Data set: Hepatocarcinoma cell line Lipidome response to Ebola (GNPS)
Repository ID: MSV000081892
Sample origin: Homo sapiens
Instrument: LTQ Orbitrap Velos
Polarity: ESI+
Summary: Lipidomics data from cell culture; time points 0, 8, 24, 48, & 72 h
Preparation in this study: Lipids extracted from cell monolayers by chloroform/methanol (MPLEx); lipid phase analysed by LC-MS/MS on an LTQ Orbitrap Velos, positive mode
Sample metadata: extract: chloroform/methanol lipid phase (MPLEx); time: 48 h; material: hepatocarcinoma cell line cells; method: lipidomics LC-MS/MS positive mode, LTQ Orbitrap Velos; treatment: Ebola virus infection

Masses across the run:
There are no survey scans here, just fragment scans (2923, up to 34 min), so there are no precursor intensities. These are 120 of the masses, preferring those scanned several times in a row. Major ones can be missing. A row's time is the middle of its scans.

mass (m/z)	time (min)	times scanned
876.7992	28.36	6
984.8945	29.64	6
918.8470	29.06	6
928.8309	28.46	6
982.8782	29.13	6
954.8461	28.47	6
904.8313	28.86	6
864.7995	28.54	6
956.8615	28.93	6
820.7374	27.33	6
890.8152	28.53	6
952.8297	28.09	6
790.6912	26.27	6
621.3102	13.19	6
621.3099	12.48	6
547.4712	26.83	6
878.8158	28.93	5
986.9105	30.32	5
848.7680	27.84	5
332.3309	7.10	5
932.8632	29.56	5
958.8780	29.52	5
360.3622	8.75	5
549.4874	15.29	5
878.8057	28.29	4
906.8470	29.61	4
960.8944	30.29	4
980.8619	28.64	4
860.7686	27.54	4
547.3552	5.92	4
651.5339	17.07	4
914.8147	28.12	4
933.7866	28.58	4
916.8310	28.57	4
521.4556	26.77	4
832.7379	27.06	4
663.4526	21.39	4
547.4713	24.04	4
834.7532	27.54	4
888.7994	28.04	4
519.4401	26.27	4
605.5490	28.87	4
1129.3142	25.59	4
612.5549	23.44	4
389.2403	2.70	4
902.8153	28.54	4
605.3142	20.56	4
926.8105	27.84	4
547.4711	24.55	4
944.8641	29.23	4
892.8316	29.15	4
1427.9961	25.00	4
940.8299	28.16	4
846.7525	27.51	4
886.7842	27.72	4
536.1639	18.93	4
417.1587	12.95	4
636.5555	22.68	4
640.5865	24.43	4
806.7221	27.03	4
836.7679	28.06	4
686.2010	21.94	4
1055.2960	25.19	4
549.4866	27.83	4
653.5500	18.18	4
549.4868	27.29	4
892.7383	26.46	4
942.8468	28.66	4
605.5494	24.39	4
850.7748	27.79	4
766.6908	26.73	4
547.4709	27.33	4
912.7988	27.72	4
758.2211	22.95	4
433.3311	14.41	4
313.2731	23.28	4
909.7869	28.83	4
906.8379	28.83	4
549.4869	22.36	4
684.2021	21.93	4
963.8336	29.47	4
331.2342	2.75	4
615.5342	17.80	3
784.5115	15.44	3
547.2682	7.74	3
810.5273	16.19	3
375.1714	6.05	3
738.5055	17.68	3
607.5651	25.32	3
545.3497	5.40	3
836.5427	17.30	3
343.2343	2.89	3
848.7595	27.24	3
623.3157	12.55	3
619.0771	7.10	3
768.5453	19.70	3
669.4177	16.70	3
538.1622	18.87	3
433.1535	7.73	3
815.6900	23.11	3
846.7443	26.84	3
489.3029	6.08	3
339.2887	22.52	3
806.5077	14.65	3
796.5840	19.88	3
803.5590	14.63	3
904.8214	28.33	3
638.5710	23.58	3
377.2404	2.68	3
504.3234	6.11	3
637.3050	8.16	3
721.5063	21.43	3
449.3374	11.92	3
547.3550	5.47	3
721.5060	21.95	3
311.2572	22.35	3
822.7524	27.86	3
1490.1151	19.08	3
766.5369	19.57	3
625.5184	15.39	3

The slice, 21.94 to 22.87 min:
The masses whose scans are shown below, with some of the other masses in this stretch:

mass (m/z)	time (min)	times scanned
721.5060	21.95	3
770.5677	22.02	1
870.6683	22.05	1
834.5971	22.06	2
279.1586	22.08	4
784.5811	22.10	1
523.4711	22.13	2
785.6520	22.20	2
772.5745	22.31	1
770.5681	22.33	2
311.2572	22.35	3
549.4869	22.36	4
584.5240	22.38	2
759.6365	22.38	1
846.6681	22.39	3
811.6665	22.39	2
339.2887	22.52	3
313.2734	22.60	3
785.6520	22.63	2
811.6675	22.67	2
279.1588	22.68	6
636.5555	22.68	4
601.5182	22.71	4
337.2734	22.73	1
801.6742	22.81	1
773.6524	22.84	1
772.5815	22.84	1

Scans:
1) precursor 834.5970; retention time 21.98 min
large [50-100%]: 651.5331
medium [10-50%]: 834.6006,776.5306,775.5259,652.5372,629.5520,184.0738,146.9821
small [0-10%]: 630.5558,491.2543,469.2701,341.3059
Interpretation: Fragment formulas: 775.5259 C43H77NaO8P+, 629.5520 C41H73O4+, 341.3059 C21H41O3+, 146.9821 C2H5NaO4P+. Best ion formula, uncertain: C46H86NNaO8P+. Likely class: Glycerophospholipids.

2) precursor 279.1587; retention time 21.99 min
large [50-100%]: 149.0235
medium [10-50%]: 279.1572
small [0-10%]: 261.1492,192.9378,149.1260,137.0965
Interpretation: Fragments: 149.0235 C8H5O3+, 137.0965 C9H13O+. Likely formula C16H22O4 ([M+H]+, ion C16H23O4+). Likely class: Benzene and substituted derivatives.

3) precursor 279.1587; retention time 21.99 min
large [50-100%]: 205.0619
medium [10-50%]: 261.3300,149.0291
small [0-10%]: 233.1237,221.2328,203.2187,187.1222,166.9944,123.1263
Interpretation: Ion formula C16H23O4+; adduct and structure open. A better scan would help confirm this. Some main peaks are unassigned, so the spectrum may be mixed.

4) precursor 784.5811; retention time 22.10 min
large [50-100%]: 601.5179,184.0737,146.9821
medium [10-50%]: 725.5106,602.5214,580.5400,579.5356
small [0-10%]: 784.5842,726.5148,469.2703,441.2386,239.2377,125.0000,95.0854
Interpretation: Fragments: 725.5106 C39H75NaO8P+, 579.5356 C37H71O4+, 441.2386 C21H39NaO6P+, 146.9821 C2H5NaO4P+. Best ion formula, uncertain: C42H84NNaO8P+. Likely class: Glycerophospholipids.

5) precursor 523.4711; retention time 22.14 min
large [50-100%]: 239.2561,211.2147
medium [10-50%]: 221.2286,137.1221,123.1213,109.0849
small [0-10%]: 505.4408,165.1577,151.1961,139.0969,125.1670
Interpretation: Ion formula C33H63O4+; adduct and structure open. A better scan would help confirm this.

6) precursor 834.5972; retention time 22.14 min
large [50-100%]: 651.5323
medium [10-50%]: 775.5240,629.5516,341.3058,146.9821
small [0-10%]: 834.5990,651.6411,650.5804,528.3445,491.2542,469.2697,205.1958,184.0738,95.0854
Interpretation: Peaks explained: 775.5240 C43H77NaO8P+, 629.5516 C41H73O4+, 146.9821 C2H5NaO4P+. Best ion formula, uncertain: C46H86NNaO8P+. Likely class: Glycerophospholipids.

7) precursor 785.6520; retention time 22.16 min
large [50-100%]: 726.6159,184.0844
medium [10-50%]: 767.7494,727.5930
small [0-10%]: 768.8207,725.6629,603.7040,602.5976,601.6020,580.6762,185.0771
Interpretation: Likely the lipid SM 40:2;O2 (C45H89N2O6P, [M+H]+). A better scan would help confirm this.

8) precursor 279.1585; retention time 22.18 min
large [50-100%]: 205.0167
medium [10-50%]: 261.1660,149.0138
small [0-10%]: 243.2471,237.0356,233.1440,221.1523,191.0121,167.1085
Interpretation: Ion formula C16H23O4+; adduct and structure open. A better scan would help confirm this. Some main peaks are unassigned, so the spectrum may be mixed.

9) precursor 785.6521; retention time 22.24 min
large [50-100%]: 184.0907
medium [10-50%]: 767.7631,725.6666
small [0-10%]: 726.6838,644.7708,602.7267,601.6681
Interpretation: Ion formula C45H90N2O6P+; adduct and structure open. A better scan would help confirm this. Some main peaks are unassigned, so the spectrum may be mixed.

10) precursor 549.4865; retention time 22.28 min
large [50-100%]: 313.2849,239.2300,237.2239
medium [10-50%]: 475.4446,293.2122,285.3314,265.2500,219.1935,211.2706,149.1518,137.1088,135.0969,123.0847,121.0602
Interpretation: Ion formula C35H65O4+; adduct and structure open. A better scan would help confirm this.

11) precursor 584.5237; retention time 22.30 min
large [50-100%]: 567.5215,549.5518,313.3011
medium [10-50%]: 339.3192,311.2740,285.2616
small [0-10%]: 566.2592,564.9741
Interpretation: Best ion formula, uncertain: C35H70NO5+. Some main peaks are unassigned, so the spectrum may be mixed.

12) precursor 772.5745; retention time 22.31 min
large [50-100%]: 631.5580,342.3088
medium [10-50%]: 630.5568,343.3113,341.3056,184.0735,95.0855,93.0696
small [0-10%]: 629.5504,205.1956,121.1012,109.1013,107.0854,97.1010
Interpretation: Best ion formula, uncertain: C43H81NO8P+. What was isolated is the M+2 isotope of that ion.

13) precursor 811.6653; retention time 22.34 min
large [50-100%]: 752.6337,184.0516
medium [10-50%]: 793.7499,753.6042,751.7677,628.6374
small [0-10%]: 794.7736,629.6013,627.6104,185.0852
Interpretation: A weak lead: SM 42:3;O2, C47H91N2O6P, [M+H]+. A better scan would help confirm this.

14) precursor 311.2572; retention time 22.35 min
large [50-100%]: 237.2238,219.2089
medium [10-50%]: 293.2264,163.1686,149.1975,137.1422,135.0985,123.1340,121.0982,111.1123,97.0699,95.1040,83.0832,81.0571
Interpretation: Best ion formula, uncertain: C19H35O3+. Some main peaks are unassigned, so the spectrum may be mixed.

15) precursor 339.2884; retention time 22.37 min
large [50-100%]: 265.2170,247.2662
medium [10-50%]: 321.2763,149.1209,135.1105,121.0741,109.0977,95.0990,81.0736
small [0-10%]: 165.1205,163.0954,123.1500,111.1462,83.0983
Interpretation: Best ion formula, uncertain: C21H39O3+. Some main peaks are unassigned, so the spectrum may be mixed.

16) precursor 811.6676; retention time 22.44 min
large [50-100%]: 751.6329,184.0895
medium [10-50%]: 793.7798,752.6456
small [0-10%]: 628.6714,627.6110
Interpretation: Likely the lipid SM 42:3;O2 (C47H91N2O6P, [M+H]+). A better scan would help confirm this.

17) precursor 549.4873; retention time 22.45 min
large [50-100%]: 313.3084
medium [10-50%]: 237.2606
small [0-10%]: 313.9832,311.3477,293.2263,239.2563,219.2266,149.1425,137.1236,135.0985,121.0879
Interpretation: Ion formula C35H65O4+; adduct and structure open. A better scan would help confirm this.

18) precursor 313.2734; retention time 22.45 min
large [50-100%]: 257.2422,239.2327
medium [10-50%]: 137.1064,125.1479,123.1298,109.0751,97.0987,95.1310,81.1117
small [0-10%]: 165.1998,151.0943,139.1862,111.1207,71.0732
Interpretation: Best ion formula, uncertain: C19H37O3+. A better scan would help confirm this. Some main peaks are unassigned, so the spectrum may be mixed.

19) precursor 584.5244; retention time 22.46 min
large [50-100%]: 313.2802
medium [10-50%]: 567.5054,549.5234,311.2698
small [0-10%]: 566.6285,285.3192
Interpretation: Best ion formula, uncertain: C35H70NO5+. Some main peaks are unassigned, so the spectrum may be mixed.

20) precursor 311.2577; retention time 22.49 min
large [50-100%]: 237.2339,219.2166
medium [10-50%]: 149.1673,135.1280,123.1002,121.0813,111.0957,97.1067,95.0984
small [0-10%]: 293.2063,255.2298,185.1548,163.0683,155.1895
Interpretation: Ion formula C19H35O3+; adduct and structure open. A better scan would help confirm this. Some main peaks are unassigned, so the spectrum may be mixed.

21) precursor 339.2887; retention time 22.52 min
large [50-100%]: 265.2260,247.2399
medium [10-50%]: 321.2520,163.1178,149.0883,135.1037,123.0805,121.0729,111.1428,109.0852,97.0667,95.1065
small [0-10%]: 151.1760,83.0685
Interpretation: Ion formula C21H39O3+; adduct and structure open. A better scan would help confirm this. Some main peaks are unassigned, so the spectrum may be mixed.

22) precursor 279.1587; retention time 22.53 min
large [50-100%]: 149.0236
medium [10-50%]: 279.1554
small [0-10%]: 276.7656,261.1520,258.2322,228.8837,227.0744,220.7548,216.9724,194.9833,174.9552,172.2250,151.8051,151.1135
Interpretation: Likely formula C16H22O4 ([M+H]+, ion C16H23O4+). Likely class: Benzene and substituted derivatives.
Ranked candidates for C16H22O4 [M+H]+:
Dibutyl phthalate, CCCCOC(=O)c1ccccc1C(=O)OCCCC: 21%
Diisobutyl phthalate, CC(C)COC(=O)c1ccccc1C(=O)OCC(C)C: 8%
Octyl hydrogen phthalate, CCCCCCCCOC(=O)c1ccccc1C(=O)O: 6%
not listed: 65%

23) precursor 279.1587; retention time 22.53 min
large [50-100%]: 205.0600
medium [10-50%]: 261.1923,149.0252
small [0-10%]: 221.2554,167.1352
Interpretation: Best ion formula, uncertain: C16H23O4+. Some main peaks are unassigned, so the spectrum may be mixed.

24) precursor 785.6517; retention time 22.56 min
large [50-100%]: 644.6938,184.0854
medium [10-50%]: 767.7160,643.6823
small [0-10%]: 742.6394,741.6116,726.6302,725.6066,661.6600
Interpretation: Likely the lipid SM 40:2;O2 (C45H89N2O6P, [M+H]+).

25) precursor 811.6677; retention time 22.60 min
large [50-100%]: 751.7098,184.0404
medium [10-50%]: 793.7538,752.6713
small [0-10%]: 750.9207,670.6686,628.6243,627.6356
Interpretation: Likely the lipid SM 42:3;O2 (C47H91N2O6P, [M+H]+). A better scan would help confirm this.

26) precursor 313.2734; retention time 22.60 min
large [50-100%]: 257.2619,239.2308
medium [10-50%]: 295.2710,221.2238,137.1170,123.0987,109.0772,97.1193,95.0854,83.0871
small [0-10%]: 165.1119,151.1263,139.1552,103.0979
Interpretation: Best ion formula, uncertain: C19H37O3+. A better scan would help confirm this. Some main peaks are unassigned, so the spectrum may be mixed.

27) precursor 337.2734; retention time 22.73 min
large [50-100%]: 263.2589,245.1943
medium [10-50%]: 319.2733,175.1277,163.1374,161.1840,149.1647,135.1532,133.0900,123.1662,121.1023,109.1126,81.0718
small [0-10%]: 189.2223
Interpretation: Best ion formula, uncertain: C21H37O3+. Some main peaks are unassigned, so the spectrum may be mixed.

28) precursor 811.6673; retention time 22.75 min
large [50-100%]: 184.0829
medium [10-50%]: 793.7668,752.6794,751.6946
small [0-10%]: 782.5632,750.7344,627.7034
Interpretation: Best ion formula, uncertain: C47H92N2O6P+. A better scan would help confirm this.

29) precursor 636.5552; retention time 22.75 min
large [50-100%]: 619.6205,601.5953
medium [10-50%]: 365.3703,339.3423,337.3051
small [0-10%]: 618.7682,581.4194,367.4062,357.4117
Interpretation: Ion formula C39H74NO5+; adduct and structure open. A better scan would help confirm this. Some main peaks are unassigned, so the spectrum may be mixed.

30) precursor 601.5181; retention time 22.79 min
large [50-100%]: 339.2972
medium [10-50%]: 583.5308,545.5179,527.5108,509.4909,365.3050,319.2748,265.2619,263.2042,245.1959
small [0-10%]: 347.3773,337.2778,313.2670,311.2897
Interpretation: Best ion formula, uncertain: C39H69O4+. Some main peaks are unassigned, so the spectrum may be mixed.

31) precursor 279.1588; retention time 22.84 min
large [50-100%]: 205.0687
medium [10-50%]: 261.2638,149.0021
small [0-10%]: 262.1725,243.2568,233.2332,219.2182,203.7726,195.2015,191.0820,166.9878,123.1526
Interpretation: Best ion formula, uncertain: C16H23O4+. A better scan would help confirm this. Some main peaks are unassigned, so the spectrum may be mixed.

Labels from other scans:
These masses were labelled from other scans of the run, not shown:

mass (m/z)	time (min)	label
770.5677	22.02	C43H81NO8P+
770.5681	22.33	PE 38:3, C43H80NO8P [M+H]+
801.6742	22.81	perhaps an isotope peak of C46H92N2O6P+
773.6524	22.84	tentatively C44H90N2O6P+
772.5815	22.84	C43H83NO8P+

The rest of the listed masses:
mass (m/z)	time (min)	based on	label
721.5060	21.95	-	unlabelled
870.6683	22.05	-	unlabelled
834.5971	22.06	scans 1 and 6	tentatively C46H86NNaO8P+
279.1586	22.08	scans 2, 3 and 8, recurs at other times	probably C16H22O4 [M+H]+ (perhaps background, or a peak's tail)
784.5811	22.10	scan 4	tentatively C42H84NNaO8P+
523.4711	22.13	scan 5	probably C33H63O4+
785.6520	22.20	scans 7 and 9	likely SM 40:2;O2, C45H89N2O6P [M+H]+
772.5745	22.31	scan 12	perhaps an isotope peak of C43H81NO8P+
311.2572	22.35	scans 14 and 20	tentatively C19H35O3+ (the spectrum may be mixed)
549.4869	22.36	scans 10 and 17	probably C35H65O4+
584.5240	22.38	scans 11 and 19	tentatively C35H70NO5+ (the spectrum may be mixed)
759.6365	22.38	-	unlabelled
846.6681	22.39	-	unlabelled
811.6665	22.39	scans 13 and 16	likely SM 42:3;O2, C47H91N2O6P [M+H]+
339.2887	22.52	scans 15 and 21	tentatively C21H39O3+ (the spectrum may be mixed)
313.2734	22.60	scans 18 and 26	tentatively C19H37O3+ (the spectrum may be mixed)
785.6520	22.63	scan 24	likely SM 40:2;O2, C45H89N2O6P [M+H]+
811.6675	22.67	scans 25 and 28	likely SM 42:3;O2, C47H91N2O6P [M+H]+
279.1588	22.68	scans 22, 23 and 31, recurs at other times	probably C16H22O4 [M+H]+ (perhaps background, or a peak's tail)
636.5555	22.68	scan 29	probably C39H74NO5+ (the spectrum may be mixed)
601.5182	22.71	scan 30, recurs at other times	tentatively C39H69O4+ (the spectrum may be mixed) (perhaps background, or a peak's tail)
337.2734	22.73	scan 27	tentatively C21H37O3+ (the spectrum may be mixed)